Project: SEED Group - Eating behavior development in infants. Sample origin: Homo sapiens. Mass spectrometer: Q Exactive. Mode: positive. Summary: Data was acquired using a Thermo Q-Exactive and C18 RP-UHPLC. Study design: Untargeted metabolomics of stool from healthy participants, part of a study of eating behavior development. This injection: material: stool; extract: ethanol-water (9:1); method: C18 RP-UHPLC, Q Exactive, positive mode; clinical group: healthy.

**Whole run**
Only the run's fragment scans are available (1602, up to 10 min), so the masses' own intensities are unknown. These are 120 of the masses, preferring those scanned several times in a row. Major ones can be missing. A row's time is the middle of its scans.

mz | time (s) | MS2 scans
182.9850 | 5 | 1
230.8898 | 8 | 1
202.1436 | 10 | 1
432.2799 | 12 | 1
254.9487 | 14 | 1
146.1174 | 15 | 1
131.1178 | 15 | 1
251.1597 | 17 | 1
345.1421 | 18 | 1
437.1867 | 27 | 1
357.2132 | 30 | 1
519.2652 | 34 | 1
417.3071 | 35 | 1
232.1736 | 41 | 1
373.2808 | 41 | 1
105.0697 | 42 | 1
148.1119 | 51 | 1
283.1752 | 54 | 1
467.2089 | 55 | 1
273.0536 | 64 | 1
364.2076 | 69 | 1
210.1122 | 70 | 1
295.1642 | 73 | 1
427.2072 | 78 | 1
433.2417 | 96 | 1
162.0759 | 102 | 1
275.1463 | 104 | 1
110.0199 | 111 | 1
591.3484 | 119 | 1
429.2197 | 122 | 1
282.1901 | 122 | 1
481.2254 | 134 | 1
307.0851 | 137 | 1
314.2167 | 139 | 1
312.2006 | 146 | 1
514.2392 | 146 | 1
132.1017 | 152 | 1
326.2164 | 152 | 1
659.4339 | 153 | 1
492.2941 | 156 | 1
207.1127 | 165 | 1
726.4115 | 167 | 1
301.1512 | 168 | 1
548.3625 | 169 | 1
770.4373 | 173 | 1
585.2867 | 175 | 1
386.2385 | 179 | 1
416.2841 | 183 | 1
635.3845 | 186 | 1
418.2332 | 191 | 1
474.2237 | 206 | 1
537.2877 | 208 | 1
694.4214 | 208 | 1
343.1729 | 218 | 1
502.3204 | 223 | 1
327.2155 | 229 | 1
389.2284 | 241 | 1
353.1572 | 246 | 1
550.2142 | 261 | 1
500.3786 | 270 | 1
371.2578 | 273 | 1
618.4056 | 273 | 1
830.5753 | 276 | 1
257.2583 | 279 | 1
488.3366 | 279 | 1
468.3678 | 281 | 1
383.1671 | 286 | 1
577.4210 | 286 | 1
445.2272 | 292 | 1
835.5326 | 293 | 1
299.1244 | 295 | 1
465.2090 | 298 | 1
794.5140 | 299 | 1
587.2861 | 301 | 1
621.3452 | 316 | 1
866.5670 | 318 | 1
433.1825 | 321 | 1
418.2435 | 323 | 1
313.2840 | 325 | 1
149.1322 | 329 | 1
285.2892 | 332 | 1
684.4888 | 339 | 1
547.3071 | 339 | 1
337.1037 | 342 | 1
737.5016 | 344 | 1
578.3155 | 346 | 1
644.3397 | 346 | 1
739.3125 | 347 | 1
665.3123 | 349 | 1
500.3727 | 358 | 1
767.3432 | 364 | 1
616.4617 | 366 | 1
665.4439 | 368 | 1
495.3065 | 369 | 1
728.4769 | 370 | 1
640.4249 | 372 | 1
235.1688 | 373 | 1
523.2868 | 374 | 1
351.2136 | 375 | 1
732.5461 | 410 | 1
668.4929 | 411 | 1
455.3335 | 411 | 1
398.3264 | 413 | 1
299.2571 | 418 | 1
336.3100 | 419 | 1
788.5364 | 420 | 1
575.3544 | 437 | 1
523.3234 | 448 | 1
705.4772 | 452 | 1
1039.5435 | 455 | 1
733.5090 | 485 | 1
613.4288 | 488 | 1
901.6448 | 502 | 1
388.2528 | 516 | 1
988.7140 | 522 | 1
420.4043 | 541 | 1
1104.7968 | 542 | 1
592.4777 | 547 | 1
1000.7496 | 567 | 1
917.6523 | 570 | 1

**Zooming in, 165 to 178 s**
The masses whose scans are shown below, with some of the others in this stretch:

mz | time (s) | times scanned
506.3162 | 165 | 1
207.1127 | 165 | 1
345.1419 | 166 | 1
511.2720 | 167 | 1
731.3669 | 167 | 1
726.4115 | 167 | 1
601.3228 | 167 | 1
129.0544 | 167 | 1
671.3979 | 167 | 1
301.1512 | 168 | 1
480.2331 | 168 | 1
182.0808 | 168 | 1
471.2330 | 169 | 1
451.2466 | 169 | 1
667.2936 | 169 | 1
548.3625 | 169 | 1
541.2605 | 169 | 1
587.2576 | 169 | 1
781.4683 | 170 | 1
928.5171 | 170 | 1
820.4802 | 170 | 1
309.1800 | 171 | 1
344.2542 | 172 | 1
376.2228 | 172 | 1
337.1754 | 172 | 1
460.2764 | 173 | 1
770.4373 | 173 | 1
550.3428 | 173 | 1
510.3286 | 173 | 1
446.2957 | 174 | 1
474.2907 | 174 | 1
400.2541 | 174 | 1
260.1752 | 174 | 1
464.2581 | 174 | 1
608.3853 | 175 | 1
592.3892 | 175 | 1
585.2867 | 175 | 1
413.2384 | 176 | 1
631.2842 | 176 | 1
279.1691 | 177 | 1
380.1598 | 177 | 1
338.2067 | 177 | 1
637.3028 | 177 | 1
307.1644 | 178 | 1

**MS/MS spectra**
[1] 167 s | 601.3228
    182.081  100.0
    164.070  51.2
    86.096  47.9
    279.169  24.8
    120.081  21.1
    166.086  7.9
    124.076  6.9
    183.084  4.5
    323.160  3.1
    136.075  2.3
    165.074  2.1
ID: Fragments with one fitting formula: 124.076 C7H10NO+, 120.081 C8H10N+, 86.096 C5H12N+. Often a marker: 120.081 (phenylalanine immonium), 86.096 (leucine or isoleucine immonium); isomers are possible.

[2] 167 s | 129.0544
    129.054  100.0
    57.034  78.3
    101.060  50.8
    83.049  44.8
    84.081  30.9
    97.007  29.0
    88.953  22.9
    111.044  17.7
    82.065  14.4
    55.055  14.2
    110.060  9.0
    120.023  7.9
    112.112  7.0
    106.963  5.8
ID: Mass differences fit H2O to 111.044, CO to 101.060, CH2O2 to 83.049, C2H2O3 to 55.055. Fragments with one fitting formula: 111.044 C6H7O2+, 101.060 C5H9O2+, 83.049 C5H7O+, 57.034 C3H5O+, 55.055 C4H7+.

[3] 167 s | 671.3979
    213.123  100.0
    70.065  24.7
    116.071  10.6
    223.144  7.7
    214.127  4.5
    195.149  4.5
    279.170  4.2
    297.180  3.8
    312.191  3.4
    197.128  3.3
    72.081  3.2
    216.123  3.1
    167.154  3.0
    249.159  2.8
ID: Fragments with one fitting formula: 116.071 C5H10NO2+, 70.065 C4H8N+. Often a marker: 70.065 (proline immonium); isomers are possible.

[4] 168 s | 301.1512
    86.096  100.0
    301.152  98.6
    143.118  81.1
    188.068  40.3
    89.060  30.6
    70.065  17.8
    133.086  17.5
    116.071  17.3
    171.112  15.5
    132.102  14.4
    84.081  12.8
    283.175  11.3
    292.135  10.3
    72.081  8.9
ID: Tentatively H-Ile-Phe, CCC(C)C(N)C(=O)NC(Cc1ccccc1)C(=O)O or a related isomer (C15H22N2O3, [M+Na]+). This ion alone may not settle the call. Confidence 0.52.
Peaks:
70.065 C4H8N+
72.081 C4H10N+
84.081 C5H10N+
86.096 C5H12N+
116.071 C5H10NO2+ (loss of C10H12NNaO)
132.102 C6H14NO2+ (loss of C9H8NNaO)
143.118 C7H15N2O+ (loss of C8H7NaO2)
171.112 C8H15N2O2+ (loss of C7H7NaO)
188.068 C9H11NNaO2+ (loss of C6H11NO)
301.152 C15H22N2NaO3+ (precursor)

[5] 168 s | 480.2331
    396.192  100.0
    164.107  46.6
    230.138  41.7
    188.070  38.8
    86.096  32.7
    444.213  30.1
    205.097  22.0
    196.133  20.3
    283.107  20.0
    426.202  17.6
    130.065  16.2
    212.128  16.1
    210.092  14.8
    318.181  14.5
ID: C23H34N3O8+; most likely C23H33N3O8 as [M+H]+. No structure assigned. Confidence 0.91.
Ranked candidates for C23H33N3O8 [M+H]+:
CC(C)CC(NCC(=O)C(O)C(O)C(O)CO)C(=O)NC(Cc1c[nH]c2ccccc12)C(=O)O (in silico): 0.15
CCC(C)C(NCC(=O)C(O)C(O)C(O)CO)C(=O)NC(Cc1c[nH]c2ccccc12)C(=O)O (in silico): 0.04
something else: 0.81
Peaks:
86.096 C5H12N+
130.065 C9H8N+
164.107 C10H14NO+
188.070 C11H10NO2+
196.133 C11H18NO2+
205.097 C11H13N2O2+
210.092 C14H12NO+
212.128 C11H18NO3+
230.138 C11H20NO4+
318.181 C17H24N3O3+ (loss of C6H10O5)
396.192 C22H26N3O4+
426.202 C23H28N3O5+ (loss of 3 H2O)
444.213 C23H30N3O6+ (loss of 2 H2O)

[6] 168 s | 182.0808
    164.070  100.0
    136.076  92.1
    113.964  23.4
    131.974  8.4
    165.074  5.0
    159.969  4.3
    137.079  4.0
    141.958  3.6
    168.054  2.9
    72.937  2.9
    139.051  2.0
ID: C9H12NO3+; most likely C9H11NO3 as [M+H]+. No structure assigned. Confidence 0.90.
Peaks:
136.076 C8H10NO+ (loss of CH2O2)
164.070 C9H10NO2+ (loss of H2O)

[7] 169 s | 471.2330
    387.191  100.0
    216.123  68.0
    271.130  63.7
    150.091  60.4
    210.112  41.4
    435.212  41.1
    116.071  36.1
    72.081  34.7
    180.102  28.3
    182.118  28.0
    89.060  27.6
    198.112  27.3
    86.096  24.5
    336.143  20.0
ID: Mass differences fit 2 H2O to 435.212. Tentative formulas, best first: C22H35N2O9+ 0.87. The first would be C22H34N2O9 as [M+H]+. Under C22H35N2O9+: peaks explained: 435.212 C22H31N2O7+, 387.191 C21H27N2O5+, 336.143 C17H22NO6+, 271.130 C12H19N2O5+, 216.123 C10H18NO4+, 210.112 C11H16NO3+, 198.112 C10H16NO3+, 182.118 C10H16NO2+, 180.102 C10H14NO2+, 150.091 C9H12NO+, 116.071 C5H10NO2+, 89.060 C4H9O2+, 86.096 C5H12N+, 72.081 C4H10N+.

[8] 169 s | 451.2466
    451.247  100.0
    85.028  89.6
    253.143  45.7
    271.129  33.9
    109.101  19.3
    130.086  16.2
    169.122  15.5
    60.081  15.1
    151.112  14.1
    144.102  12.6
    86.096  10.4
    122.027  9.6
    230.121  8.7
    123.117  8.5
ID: Fragments with one fitting formula: 169.122 C10H17O2+, 151.112 C10H15O+, 144.102 C7H14NO2+, 130.086 C6H12NO2+, 123.117 C9H15+, 109.101 C8H13+, 86.096 C5H12N+, 85.028 C4H5O2+, 60.081 C3H10N+. Often a marker: 85.028 (the acylcarnitine marker); isomers are possible. Tentative formulas, best first: C20H39N2O7S+ 0.11.

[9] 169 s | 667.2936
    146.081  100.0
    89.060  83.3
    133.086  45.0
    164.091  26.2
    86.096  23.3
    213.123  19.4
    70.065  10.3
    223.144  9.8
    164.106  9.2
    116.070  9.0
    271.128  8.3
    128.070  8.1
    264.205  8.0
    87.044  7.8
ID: Fragments with one fitting formula: 146.081 C6H12NO3+, 128.070 C6H10NO2+, 116.070 C5H10NO2+, 89.060 C4H9O2+, 87.044 C4H7O2+, 86.096 C5H12N+, 70.065 C4H8N+. Often a marker: 89.060 (polyethylene glycol unit), 86.096 (leucine or isoleucine immonium); isomers are possible.

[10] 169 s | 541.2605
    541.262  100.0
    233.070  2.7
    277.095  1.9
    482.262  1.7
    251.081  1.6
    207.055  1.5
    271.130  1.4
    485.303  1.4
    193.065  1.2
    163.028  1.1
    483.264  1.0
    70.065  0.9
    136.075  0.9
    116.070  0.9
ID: Fragments with one fitting formula: 116.070 C5H10NO2+, 70.065 C4H8N+. Often a marker: 70.065 (proline immonium); isomers are possible.

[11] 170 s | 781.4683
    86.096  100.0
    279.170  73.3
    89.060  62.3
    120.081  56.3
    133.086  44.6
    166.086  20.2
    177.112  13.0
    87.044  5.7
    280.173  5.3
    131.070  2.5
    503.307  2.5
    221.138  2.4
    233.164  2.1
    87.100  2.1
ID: Fragments with one fitting formula: 120.081 C8H10N+, 89.060 C4H9O2+, 87.044 C4H7O2+, 86.096 C5H12N+. Often a marker: 120.081 (phenylalanine immonium), 89.060 (polyethylene glycol unit), 86.096 (leucine or isoleucine immonium); isomers are possible.

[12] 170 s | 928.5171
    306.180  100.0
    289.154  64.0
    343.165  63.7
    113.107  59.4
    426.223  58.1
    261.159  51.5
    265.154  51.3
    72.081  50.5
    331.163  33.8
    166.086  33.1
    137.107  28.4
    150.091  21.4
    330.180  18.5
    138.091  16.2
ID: C50H70N7O10+; most likely C25H33N3O5 as [2M+NH4]+. No structure assigned. This ion alone may not settle the call. Confidence 0.73.
Peaks:
72.081 C4H10N+
113.107 C6H13N2+
137.107 C8H13N2+
138.091 C8H12NO+
150.091 C9H12NO+
166.086 C9H12NO2+
261.159 C15H21N2O2+
265.154 C14H21N2O3+
289.154 C16H21N2O3+
306.180 C16H24N3O3+
330.180 C18H24N3O3+

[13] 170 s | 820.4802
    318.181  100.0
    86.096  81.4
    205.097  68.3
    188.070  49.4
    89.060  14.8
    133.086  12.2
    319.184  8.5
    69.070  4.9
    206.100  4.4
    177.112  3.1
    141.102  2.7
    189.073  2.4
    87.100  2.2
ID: Fragments with one fitting formula: 89.060 C4H9O2+, 86.096 C5H12N+. Often a marker: 86.096 (leucine or isoleucine immonium); isomers are possible.

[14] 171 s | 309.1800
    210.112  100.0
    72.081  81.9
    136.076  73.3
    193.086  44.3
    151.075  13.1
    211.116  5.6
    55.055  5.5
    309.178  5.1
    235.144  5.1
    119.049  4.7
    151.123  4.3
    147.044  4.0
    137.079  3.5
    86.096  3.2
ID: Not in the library, but it fragments like Val-Tyr (CC(C)C(N)C(=O)NC(Cc1ccc(O)cc1)C(=O)O) offset by +28.0313 = +C2H4. 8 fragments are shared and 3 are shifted. So [M+H]+ of C16H24N2O4. Treat the relationship as a lead only.
Peaks:
55.055 C4H7+
72.081 C4H10N+
119.049 C8H7O+ (loss of C8H18N2O3)
136.076 C8H10NO+ (loss of C8H15NO3)
147.044 C9H7O2+ (loss of C7H18N2O2)
151.075 C9H11O2+ (loss of C7H14N2O2)
193.086 C11H13O3+ (loss of C5H12N2O)
210.112 C11H16NO3+ (loss of C5H9NO)
235.144 C13H19N2O2+ (loss of C3H6O2)
309.178 C16H25N2O4+ (precursor)

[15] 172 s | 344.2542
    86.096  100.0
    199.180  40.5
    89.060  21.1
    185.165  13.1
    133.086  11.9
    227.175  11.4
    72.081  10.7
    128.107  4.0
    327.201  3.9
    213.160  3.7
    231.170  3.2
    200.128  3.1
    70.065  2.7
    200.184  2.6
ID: C17H34N3O4+; most likely C17H33N3O4 as [M+H]+. No structure assigned. Confidence 0.91.
Peaks:
72.081 C4H10N+
86.096 C5H12N+
128.107 C7H14NO+
185.165 C10H21N2O+ (loss of C7H13NO3)
199.180 C11H23N2O+ (loss of C6H11NO3)
227.175 C12H23N2O2+ (loss of C5H11NO2)

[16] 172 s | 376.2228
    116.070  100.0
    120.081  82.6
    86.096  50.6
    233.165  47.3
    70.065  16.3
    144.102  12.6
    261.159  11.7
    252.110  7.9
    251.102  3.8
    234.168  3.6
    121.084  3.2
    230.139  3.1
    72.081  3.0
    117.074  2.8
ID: Tentatively Leu-Phe-Pro, CC(C)CC(N)C(=O)NC(Cc1ccccc1)C(=O)N1CCCC1C(=O)O or a related isomer (C20H29N3O4, [M+H]+). Confidence 0.52.
Ranked candidates for C20H29N3O4 [M+H]+:
Leu-Phe-Pro, CC(C)CC(N)C(=O)NC(Cc1ccccc1)C(=O)N1CCCC1C(=O)O: 0.25
Ile-Phe-Pro, CCC(C)C(N)C(=O)NC(Cc1ccccc1)C(=O)N1CCCC1C(=O)O: 0.09
Phe-Leu-Pro, CC(C)CC(NC(=O)C(N)Cc1ccccc1)C(=O)N1CCCC1C(=O)O: 0.04
Phe-Ile-Pro, CCC(C)C(NC(=O)C(N)Cc1ccccc1)C(=O)N1CCCC1C(=O)O: 0.04
something else: 0.58
Peaks:
70.065 C4H8N+
86.096 C5H12N+
116.070 C5H10NO2+
120.081 C8H10N+
144.102 C7H14NO2+
233.165 C14H21N2O+ (loss of C6H9NO3)
261.159 C15H21N2O2+ (loss of C5H9NO2)

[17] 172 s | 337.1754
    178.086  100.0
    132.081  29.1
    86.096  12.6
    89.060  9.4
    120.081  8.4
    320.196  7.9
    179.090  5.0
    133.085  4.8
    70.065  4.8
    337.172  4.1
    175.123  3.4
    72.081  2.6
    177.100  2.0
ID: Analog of H-Tyr-Leu-OH (CC(C)CC(NC(=O)C(N)Cc1ccc(O)cc1)C(=O)O); mass difference +42.0106, +C2H2O. (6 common, 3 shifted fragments) Formula C17H24N2O5, [M+H]+. The link is tentative.
Peaks:
70.065 C4H8N+
72.081 C4H10N+
86.096 C5H12N+
120.081 C8H10N+
175.123 C11H15N2+ (loss of C6H10O5)
178.086 C10H12NO2+ (loss of C7H13NO3)
337.172 C17H25N2O5+ (precursor)

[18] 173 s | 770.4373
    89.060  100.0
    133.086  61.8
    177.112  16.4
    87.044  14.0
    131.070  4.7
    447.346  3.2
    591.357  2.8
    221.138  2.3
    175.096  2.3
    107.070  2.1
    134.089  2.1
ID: Fragments with one fitting formula: 89.060 C4H9O2+, 87.044 C4H7O2+. Often a marker: 89.060 (polyethylene glycol unit); isomers are possible.

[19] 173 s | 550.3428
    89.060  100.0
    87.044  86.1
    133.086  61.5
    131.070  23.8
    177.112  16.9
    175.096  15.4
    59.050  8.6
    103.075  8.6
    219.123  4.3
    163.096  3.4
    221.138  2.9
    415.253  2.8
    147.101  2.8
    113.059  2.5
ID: C23H52NO13+; most likely C23H48O13 as [M+NH4]+. No structure assigned. Confidence 0.88.
Peaks:
59.050 C3H7O+
87.044 C4H7O2+
89.060 C4H9O2+
103.075 C5H11O2+
131.070 C6H11O3+
175.096 C8H15O4+
177.112 C8H17O4+
219.123 C10H19O5+

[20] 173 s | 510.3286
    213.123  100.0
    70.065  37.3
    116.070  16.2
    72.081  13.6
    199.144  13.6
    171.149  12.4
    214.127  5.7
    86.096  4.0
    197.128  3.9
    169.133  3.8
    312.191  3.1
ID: [M+H]+ of C25H43N5O6; probably CC(C)C(N)C(=O)NC(C(=O)NC(C(=O)N1CCCC1C(=O)N1CCCC1C(=O)O)C(C)C)C(C)C or a near isomer. Confidence 0.78.
Peaks:
70.065 C4H8N+
72.081 C4H10N+
116.070 C5H10NO2+
171.149 C9H19N2O+
199.144 C10H19N2O2+
213.123 C10H17N2O3+

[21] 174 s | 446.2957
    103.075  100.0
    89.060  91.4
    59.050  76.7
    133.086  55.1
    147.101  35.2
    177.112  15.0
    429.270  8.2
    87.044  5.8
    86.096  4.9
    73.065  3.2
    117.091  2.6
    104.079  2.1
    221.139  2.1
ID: Likely nonaethylene glycol monomethyl ether, COCCOCCOCCOCCOCCOCCOCCOCCOCCO (C19H40O10, [M+NH4]+). Confidence 0.74. Class: Organooxygen compounds.
Ranked candidates for C19H40O10 [M+NH4]+:
nonaethylene glycol monomethyl ether, COCCOCCOCCOCCOCCOCCOCCOCCOCCO: 0.74
something else: 0.26
Peaks:
59.050 C3H7O+
87.044 C4H7O2+
89.060 C4H9O2+
103.075 C5H11O2+ (piece *CCOCCOC)
147.101 C7H15O3+ (piece *CCOCCOCCOC)
177.112 C8H17O4+
429.270 C19H41O10+ (loss of NH3)

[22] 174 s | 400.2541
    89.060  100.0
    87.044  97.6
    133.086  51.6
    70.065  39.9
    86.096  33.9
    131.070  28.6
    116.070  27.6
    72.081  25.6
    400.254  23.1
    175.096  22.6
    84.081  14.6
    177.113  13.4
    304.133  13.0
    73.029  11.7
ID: Best ion formula, uncertain: C17H38NO9+. Confidence 0.59.
Peaks:
73.029 C3H5O2+
87.044 C4H7O2+
89.060 C4H9O2+
131.070 C6H11O3+
175.096 C8H15O4+
177.113 C8H17O4+
400.254 C17H38NO9+ (precursor)

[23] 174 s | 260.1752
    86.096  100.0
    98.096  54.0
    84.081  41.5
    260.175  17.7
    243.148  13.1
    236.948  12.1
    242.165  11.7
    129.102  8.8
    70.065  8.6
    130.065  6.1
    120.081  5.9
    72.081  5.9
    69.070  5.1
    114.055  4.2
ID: C15H22N3O+; most likely C15H21N3O as [M+H]+. No structure assigned. Confidence 0.97.
Ranked candidates for C15H21N3O [M+H]+:
NCCCCCNCC(=O)c1c[nH]c2ccccc12 (in silico): 0.15
something else: 0.85
Peaks:
69.070 C5H9+ (loss of C10H13N3O)
70.065 C4H8N+ (loss of C11H14N2O)
72.081 C4H10N+ (loss of C11H12N2O)
84.081 C5H10N+ (loss of C10H12N2O)
86.096 C5H12N+ (loss of C10H10N2O)
98.096 C6H12N+ (loss of C9H10N2O)
120.081 C8H10N+ (loss of C7H12N2O)
129.102 C6H13N2O+ (loss of C9H9N)
130.065 C9H8N+ (loss of C6H14N2O)
242.165 C15H20N3+ (loss of H2O)
243.148 C15H19N2O+ (loss of NH3)
260.175 C15H22N3O+ (precursor)

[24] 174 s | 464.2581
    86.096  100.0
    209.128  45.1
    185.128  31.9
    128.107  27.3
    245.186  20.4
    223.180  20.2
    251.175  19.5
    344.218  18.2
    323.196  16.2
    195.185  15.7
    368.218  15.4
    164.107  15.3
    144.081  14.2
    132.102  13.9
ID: Fragments with one fitting formula: 164.107 C10H14NO+, 144.081 C10H10N+, 132.102 C6H14NO2+, 128.107 C7H14NO+, 86.096 C5H12N+. Often a marker: 86.096 (leucine or isoleucine immonium); isomers are possible.

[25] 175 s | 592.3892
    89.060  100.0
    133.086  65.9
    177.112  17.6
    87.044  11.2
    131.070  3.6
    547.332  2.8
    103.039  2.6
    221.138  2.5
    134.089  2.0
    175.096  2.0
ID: C26H58NO13+; most likely C26H54O13 as [M+NH4]+. No structure assigned. Confidence 0.77.
Ranked candidates for C26H54O13 [M+NH4]+:
CCOCCOCCOCCOCCOCCOCCOCCOCCOCCOCCOCCOCCO: 0.43
OCCOCCOCCOCCOCCOCCCCOCCOCCOCCOCCOCCOCCO: 0.05
something else: 0.52
Peaks:
87.044 C4H7O2+
89.060 C4H9O2+
177.112 C8H17O4+

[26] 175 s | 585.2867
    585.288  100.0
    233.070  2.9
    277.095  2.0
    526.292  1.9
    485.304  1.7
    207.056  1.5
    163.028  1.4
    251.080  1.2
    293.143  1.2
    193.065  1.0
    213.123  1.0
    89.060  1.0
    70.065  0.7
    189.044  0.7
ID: Fragments with one fitting formula: 89.060 C4H9O2+, 70.065 C4H8N+. Often a marker: 89.060 (polyethylene glycol unit), 70.065 (proline immonium); isomers are possible.

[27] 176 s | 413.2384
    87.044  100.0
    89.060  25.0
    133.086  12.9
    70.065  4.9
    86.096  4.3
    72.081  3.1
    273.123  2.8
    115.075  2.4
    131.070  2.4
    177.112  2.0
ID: C18H37O10+; most likely C18H36O10 as [M+H]+. No structure assigned. Confidence 0.95.
Ranked candidates for C18H36O10 [M+H]+:
CC(=O)OCCOCCOCCOCCOCCOCCOCCOCCO (in silico): 0.15
OCCOCCOCCOC=COCCOCCOCCOCCOCCO: 0.08
COC(=O)CCOCCOCCOCCOCCOCCOCCOCCO: 0.07
something else: 0.70
Peaks:
87.044 C4H7O2+
89.060 C4H9O2+

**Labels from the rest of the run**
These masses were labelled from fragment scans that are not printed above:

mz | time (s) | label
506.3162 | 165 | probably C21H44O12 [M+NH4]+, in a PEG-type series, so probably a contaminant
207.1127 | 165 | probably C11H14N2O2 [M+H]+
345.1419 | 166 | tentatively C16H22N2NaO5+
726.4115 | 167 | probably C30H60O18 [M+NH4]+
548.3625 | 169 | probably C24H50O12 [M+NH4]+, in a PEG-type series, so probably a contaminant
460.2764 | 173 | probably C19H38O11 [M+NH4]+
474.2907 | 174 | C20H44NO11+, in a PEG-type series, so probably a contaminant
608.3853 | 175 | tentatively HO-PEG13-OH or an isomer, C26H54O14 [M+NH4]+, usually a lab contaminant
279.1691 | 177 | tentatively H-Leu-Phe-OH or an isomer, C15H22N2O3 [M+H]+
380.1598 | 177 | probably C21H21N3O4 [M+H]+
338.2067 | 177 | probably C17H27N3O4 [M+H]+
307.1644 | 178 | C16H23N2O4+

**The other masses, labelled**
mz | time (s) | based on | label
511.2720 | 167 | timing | probably [M+Na]+ of the molecule that gives 506.3162 (C21H44O12), in a PEG-type series, so probably a contaminant
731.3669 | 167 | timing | probably [M+Na]+ of the molecule that gives 726.4115 (C30H60O18)
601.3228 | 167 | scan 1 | not assigned
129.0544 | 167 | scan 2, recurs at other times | not assigned (perhaps background, or a peak's tail)
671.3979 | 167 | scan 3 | not assigned
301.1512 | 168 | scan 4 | tentatively H-Ile-Phe or an isomer, C15H22N2O3 [M+Na]+
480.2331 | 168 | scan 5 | probably C23H33N3O8 [M+H]+
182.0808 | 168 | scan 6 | probably C9H11NO3 [M+H]+
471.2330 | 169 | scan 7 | not assigned
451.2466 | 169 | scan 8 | not assigned
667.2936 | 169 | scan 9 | not assigned
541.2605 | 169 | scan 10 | not assigned
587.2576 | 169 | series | likely an ethoxylated polymer, one of a series 44.026 Da apart in neutral mass
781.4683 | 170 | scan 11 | not assigned
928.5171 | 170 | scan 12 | probably C25H33N3O5 [2M+NH4]+
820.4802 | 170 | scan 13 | not assigned
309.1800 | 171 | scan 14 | probably C16H24N2O4 [M+H]+
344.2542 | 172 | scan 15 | probably C17H33N3O4 [M+H]+
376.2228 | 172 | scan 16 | tentatively Leu-Phe-Pro or an isomer, C20H29N3O4 [M+H]+
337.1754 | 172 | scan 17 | probably C17H24N2O5 [M+H]+
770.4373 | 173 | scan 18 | not assigned
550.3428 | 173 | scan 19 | probably C23H48O13 [M+NH4]+, in a PEG-type series, so probably a contaminant
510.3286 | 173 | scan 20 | likely CC(C)C(N)C(=O)NC(C(=O)NC(C(=O)N1CCCC1C(=O)N1CCCC1C(=O)O)C(C)C)C(C)C or an isomer, C25H43N5O6 [M+H]+
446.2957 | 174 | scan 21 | likely nonaethylene glycol monomethyl ether, C19H40O10 [M+NH4]+, usually a lab contaminant
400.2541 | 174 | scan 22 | tentatively C17H38NO9+
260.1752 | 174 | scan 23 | probably C15H21N3O [M+H]+
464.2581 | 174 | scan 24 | not assigned
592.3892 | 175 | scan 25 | probably C26H54O13 [M+NH4]+, in a PEG-type series, so probably a contaminant
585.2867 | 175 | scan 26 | not assigned
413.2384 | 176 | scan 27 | probably C18H36O10 [M+H]+
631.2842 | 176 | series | likely an ethoxylated polymer, one of a series 44.026 Da apart in neutral mass
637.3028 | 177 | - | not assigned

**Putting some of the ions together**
- At 165 s, 2 masses probably come from one molecule, C21H44O12, in a PEG-type series, so probably a contaminant: 506.3162 [M+NH4]+ and 511.2720 [M+Na]+.
- At 167 s, 2 masses probably come from one molecule, C30H60O18: 726.4115 [M+NH4]+ and 731.3669 [M+Na]+.